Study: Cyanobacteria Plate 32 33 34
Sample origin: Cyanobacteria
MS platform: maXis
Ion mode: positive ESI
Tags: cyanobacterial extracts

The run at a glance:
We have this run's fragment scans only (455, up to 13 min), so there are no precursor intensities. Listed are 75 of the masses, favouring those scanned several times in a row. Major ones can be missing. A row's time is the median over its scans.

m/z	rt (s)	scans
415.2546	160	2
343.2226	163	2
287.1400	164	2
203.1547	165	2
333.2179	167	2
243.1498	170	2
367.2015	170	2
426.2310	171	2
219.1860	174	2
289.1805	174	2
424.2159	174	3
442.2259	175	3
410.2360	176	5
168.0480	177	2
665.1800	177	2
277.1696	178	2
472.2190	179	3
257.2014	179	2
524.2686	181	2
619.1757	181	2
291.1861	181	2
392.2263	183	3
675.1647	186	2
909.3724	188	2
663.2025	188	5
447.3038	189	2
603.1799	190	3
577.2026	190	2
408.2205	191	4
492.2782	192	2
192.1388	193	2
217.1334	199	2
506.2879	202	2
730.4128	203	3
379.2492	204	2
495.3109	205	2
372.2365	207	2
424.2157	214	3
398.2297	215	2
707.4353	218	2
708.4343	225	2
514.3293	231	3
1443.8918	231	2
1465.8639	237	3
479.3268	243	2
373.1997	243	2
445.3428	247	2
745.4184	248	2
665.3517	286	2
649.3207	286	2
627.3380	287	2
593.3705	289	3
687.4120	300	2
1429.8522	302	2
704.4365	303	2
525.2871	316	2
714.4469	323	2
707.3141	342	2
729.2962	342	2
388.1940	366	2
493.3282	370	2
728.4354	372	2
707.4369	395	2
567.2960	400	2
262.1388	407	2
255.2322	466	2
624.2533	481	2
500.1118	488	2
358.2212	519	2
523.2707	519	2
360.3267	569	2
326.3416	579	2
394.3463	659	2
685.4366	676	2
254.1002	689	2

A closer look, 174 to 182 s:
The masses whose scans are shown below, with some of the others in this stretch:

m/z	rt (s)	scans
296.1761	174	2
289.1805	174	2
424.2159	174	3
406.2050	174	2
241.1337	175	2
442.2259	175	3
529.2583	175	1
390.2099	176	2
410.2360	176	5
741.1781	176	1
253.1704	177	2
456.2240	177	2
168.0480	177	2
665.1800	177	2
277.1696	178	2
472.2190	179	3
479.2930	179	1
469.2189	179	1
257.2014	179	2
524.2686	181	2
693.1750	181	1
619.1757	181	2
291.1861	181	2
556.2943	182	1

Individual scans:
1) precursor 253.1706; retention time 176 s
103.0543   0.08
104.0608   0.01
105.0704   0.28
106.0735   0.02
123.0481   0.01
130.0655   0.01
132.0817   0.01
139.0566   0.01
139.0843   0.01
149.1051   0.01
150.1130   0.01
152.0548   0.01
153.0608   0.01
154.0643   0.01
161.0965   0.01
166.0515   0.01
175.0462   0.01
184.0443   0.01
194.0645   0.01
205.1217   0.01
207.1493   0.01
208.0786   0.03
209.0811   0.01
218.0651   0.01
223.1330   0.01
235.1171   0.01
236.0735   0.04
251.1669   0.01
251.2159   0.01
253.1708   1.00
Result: C17H21N2+; most likely C17H20N2 as [M+H]+. No structure assigned. A better scan would help confirm this. (p = 0.77).
Annotated peaks:
  253.1708 C17H21N2+ precursor
  105.0704 C8H9+
  103.0543 C8H7+

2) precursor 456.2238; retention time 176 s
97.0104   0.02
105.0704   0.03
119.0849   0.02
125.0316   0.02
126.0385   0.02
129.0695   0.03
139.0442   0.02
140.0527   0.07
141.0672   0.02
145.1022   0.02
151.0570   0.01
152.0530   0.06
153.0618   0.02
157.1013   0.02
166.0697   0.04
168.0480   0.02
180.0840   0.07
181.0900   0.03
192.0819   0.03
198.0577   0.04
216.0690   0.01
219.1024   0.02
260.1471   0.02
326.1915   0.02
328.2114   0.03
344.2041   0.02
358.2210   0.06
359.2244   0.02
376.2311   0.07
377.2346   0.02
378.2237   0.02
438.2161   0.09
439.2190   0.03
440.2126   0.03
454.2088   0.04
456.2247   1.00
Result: Small ions: 157.1013 C12H13+, 129.0695 C10H9+, 119.0849 C9H11+, 105.0704 C8H9+.

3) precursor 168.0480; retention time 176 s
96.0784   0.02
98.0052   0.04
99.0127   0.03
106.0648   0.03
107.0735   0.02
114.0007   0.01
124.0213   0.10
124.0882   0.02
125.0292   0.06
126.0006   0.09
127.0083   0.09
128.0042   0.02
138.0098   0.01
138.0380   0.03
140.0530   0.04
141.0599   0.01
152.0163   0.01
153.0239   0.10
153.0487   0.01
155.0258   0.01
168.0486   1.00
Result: Composition C8H10NOS+; not identified further. (p = 1.00). Likely class: Azoles.
Annotated peaks:
  168.0486 C8H10NOS+ precursor
  153.0239 C7H7NOS+•
  152.0163 C7H6NOS+
  140.0530 C7H10NS+
  138.0380 C7H8NS+
  127.0083 C5H5NOS+•
  126.0006 C5H4NOS+
  125.0292 C6H7NS+•
  124.0213 C6H6NS+
  114.0007 C4H4NOS+
  107.0735 C7H9N+•
  106.0648 C7H8N+
  98.0052 C4H4NS+

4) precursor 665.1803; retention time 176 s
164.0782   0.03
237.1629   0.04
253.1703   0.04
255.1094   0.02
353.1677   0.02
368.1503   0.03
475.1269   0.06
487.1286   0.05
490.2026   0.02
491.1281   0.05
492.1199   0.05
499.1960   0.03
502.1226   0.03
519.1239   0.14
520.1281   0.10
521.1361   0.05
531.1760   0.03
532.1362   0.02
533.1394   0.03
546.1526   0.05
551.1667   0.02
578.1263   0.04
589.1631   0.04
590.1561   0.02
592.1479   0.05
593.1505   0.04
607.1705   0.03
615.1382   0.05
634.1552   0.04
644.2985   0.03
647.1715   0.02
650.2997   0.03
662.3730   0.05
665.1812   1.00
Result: Mass differences fit H2O to 647.1715, C5H8O4 to 533.1394, C6H10O4 to 519.1239.

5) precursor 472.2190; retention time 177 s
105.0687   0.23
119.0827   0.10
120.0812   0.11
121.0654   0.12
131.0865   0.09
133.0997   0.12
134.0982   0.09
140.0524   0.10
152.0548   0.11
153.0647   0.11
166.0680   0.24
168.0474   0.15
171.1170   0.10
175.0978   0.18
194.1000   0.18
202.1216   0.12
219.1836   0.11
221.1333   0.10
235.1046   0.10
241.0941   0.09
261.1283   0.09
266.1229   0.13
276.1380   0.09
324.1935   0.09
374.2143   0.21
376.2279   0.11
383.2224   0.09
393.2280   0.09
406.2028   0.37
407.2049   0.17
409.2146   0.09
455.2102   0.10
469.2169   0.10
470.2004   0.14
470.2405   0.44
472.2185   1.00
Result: Small ions: 171.1170 C13H15+, 131.0865 C10H11+, 121.0654 C8H9O+, 120.0812 C8H10N+.

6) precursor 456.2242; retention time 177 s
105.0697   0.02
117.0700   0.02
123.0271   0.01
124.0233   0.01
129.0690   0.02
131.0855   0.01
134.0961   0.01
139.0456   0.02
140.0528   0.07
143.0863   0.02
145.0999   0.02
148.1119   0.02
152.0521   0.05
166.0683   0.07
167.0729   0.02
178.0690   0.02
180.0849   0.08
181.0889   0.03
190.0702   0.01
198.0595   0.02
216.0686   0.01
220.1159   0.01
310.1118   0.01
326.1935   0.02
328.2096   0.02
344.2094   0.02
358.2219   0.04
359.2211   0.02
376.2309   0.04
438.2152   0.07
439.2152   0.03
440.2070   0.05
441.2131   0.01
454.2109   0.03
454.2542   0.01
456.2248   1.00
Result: Small ions: 148.1119 C10H14N+, 143.0863 C11H11+, 134.0961 C9H12N+, 131.0855 C10H11+, 117.0700 C9H9+, 105.0697 C8H9+.

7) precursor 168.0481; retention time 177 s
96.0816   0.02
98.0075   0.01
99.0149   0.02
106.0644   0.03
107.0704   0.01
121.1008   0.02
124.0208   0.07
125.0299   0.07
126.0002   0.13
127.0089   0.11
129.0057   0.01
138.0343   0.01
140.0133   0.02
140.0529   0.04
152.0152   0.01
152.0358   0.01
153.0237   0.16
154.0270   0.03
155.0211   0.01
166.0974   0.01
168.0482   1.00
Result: C8H10NOS+; most likely C8H9NOS as [M+H]+. No structure assigned. (p = 0.77).
Possible structures for C8H9NOS [M+H]+ (probability):
  2-(2-methylcyclopropyl)-1,3-thiazole-5-carbaldehyde, CC1CC1c1ncc(C=O)s1 (11%)
  2-(2-methylcyclopropyl)-1,3-thiazole-4-carbaldehyde, CC1CC1c1nc(C=O)cs1 (4%)
  2-(cyclopropylmethyl)-1,3-thiazole-5-carbaldehyde, O=Cc1cnc(CC2CC2)s1 (3%)
  none of these (82%)
Annotated peaks:
  168.0482 C8H10NOS+ precursor
  153.0237 C7H7NOS+•
  140.0529 C7H10NS+
  127.0089 C5H5NOS+•
  126.0002 C5H4NOS+
  125.0299 C6H7NS+•
  124.0208 C6H6NS+
  106.0644 C7H8N+
  96.0816 C6H10N+

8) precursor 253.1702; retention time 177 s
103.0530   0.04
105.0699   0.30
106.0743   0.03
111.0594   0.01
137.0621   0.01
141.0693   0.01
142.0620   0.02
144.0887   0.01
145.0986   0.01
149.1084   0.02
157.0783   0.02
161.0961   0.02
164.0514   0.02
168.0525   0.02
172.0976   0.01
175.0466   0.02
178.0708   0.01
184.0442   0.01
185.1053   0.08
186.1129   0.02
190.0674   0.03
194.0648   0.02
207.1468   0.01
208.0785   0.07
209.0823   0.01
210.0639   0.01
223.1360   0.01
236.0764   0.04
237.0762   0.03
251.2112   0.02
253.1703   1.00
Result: C17H21N2+; most likely C17H20N2 as [M+H]+. No structure assigned. (p = 0.83).
Annotated peaks:
  253.1703 C17H21N2+ precursor
  105.0699 C8H9+

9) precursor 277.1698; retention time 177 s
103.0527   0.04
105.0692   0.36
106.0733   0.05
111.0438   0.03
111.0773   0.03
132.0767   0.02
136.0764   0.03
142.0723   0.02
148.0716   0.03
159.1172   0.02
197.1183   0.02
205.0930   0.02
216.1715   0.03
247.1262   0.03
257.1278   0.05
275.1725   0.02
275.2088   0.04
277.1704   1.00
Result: Ion formula probably C19H21N2+. (p = 0.79).
Annotated peaks:
  277.1704 C19H21N2+ precursor
  159.1172 C12H15+
  105.0692 C8H9+

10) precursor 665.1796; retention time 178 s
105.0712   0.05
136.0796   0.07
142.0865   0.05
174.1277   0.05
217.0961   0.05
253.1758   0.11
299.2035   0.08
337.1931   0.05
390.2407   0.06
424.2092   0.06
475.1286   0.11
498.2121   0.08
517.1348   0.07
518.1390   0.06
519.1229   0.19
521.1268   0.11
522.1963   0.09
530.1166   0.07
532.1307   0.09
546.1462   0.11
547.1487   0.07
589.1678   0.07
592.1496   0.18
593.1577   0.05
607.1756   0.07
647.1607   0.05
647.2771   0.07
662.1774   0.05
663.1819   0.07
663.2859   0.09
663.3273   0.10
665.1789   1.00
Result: Mass differences fit C6H10O4 to 519.1229. Small ions: 174.1277 C12H16N+, 142.0865 C7H12NO2+.

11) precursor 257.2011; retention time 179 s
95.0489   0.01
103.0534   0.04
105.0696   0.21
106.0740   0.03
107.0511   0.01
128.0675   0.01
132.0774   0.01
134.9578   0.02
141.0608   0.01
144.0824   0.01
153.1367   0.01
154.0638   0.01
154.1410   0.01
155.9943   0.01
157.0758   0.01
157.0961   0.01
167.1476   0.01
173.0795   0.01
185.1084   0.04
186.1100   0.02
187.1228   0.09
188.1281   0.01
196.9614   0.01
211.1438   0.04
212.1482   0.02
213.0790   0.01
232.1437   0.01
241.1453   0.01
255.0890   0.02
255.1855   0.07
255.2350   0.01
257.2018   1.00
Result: Composition C17H25N2+; not identified further. (p = 0.99).
Annotated peaks:
  257.2018 C17H25N2+ precursor
  187.1228 C12H15N2+
  185.1084 C12H13N2+
  157.0758 C10H9N2+
  105.0696 C8H9+
  103.0534 C8H7+

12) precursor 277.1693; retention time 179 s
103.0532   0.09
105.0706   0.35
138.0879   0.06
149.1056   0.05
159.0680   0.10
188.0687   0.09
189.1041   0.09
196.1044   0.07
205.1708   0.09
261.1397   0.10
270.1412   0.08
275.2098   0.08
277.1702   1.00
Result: Ion formula probably C19H21N2+.

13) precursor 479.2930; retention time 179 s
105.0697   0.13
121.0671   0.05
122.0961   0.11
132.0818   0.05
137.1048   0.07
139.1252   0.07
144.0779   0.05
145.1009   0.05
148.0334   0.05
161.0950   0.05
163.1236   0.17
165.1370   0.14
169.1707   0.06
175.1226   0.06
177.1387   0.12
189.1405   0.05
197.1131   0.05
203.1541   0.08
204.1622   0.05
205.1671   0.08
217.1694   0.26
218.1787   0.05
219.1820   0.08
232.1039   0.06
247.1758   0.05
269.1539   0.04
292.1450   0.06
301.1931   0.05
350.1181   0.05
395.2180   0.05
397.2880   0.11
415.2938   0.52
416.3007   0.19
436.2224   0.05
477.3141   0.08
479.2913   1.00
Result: Small ions: 169.1707 C10H21N2+, 145.1009 C11H13+, 132.0818 C9H10N+, 122.0961 C8H12N+, 105.0697 C8H9+.

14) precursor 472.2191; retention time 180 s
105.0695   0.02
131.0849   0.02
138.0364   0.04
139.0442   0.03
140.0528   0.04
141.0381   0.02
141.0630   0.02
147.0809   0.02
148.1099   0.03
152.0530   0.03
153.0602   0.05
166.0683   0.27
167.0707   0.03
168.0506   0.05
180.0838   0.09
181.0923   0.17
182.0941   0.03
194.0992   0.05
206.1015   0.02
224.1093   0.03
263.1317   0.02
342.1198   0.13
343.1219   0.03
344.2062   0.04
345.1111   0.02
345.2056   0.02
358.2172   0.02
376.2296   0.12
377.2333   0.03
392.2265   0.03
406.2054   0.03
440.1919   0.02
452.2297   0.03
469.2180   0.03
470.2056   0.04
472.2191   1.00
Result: Ranked ion formulas (unconfirmed): C23H38NO5S2+, score 0.51. The first would be C23H37NO5S2 as [M+H]+. If C23H38NO5S2+: fragment formulas: 440.1919 C22H34NO4S2+, 376.2296 C22H34NO2S+, 345.2056 C21H29O4+, 342.1198 C16H24NO3S2+, 263.1317 C12H23O4S+, 224.1093 C12H18NOS+, 206.1015 C8H16NO5+, 194.0992 C11H16NS+, 180.0838 C10H14NS+, 168.0506 C5H14NOS2+, 166.0683 C9H12NS+, 152.0530 C8H10NS+, 147.0809 C10H11O+, 140.0528 C7H10NS+, 138.0364 C7H8NS+, 131.0849 C10H11+, 105.0695 C8H9+.

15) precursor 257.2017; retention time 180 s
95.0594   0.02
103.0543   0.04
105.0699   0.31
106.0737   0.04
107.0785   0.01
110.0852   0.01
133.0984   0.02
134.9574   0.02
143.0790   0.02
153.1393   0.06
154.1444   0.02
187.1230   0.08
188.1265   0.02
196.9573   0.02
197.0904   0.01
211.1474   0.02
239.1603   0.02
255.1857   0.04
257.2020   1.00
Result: Composition C17H25N2+; not identified further. (p = 0.99).
Annotated peaks:
  257.2020 C17H25N2+ precursor
  211.1474 C16H19+
  187.1230 C12H15N2+
  153.1393 C9H17N2+
  105.0699 C8H9+
  103.0543 C8H7+
  95.0594 C5H7N2+

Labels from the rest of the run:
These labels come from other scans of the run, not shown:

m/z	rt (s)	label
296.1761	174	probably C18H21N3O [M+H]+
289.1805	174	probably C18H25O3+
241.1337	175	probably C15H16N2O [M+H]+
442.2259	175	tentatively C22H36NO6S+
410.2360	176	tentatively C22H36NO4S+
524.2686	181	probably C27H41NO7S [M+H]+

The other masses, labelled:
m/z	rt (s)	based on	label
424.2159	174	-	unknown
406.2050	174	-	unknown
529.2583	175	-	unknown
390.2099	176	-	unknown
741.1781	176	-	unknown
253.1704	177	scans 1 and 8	probably C17H20N2 [M+H]+
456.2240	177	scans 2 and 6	unknown
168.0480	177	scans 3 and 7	probably C8H9NOS [M+H]+
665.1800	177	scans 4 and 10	unknown
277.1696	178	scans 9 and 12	tentatively C19H21N2+
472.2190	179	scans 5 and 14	unknown
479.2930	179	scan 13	unknown
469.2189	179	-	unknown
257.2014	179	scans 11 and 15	C17H25N2+
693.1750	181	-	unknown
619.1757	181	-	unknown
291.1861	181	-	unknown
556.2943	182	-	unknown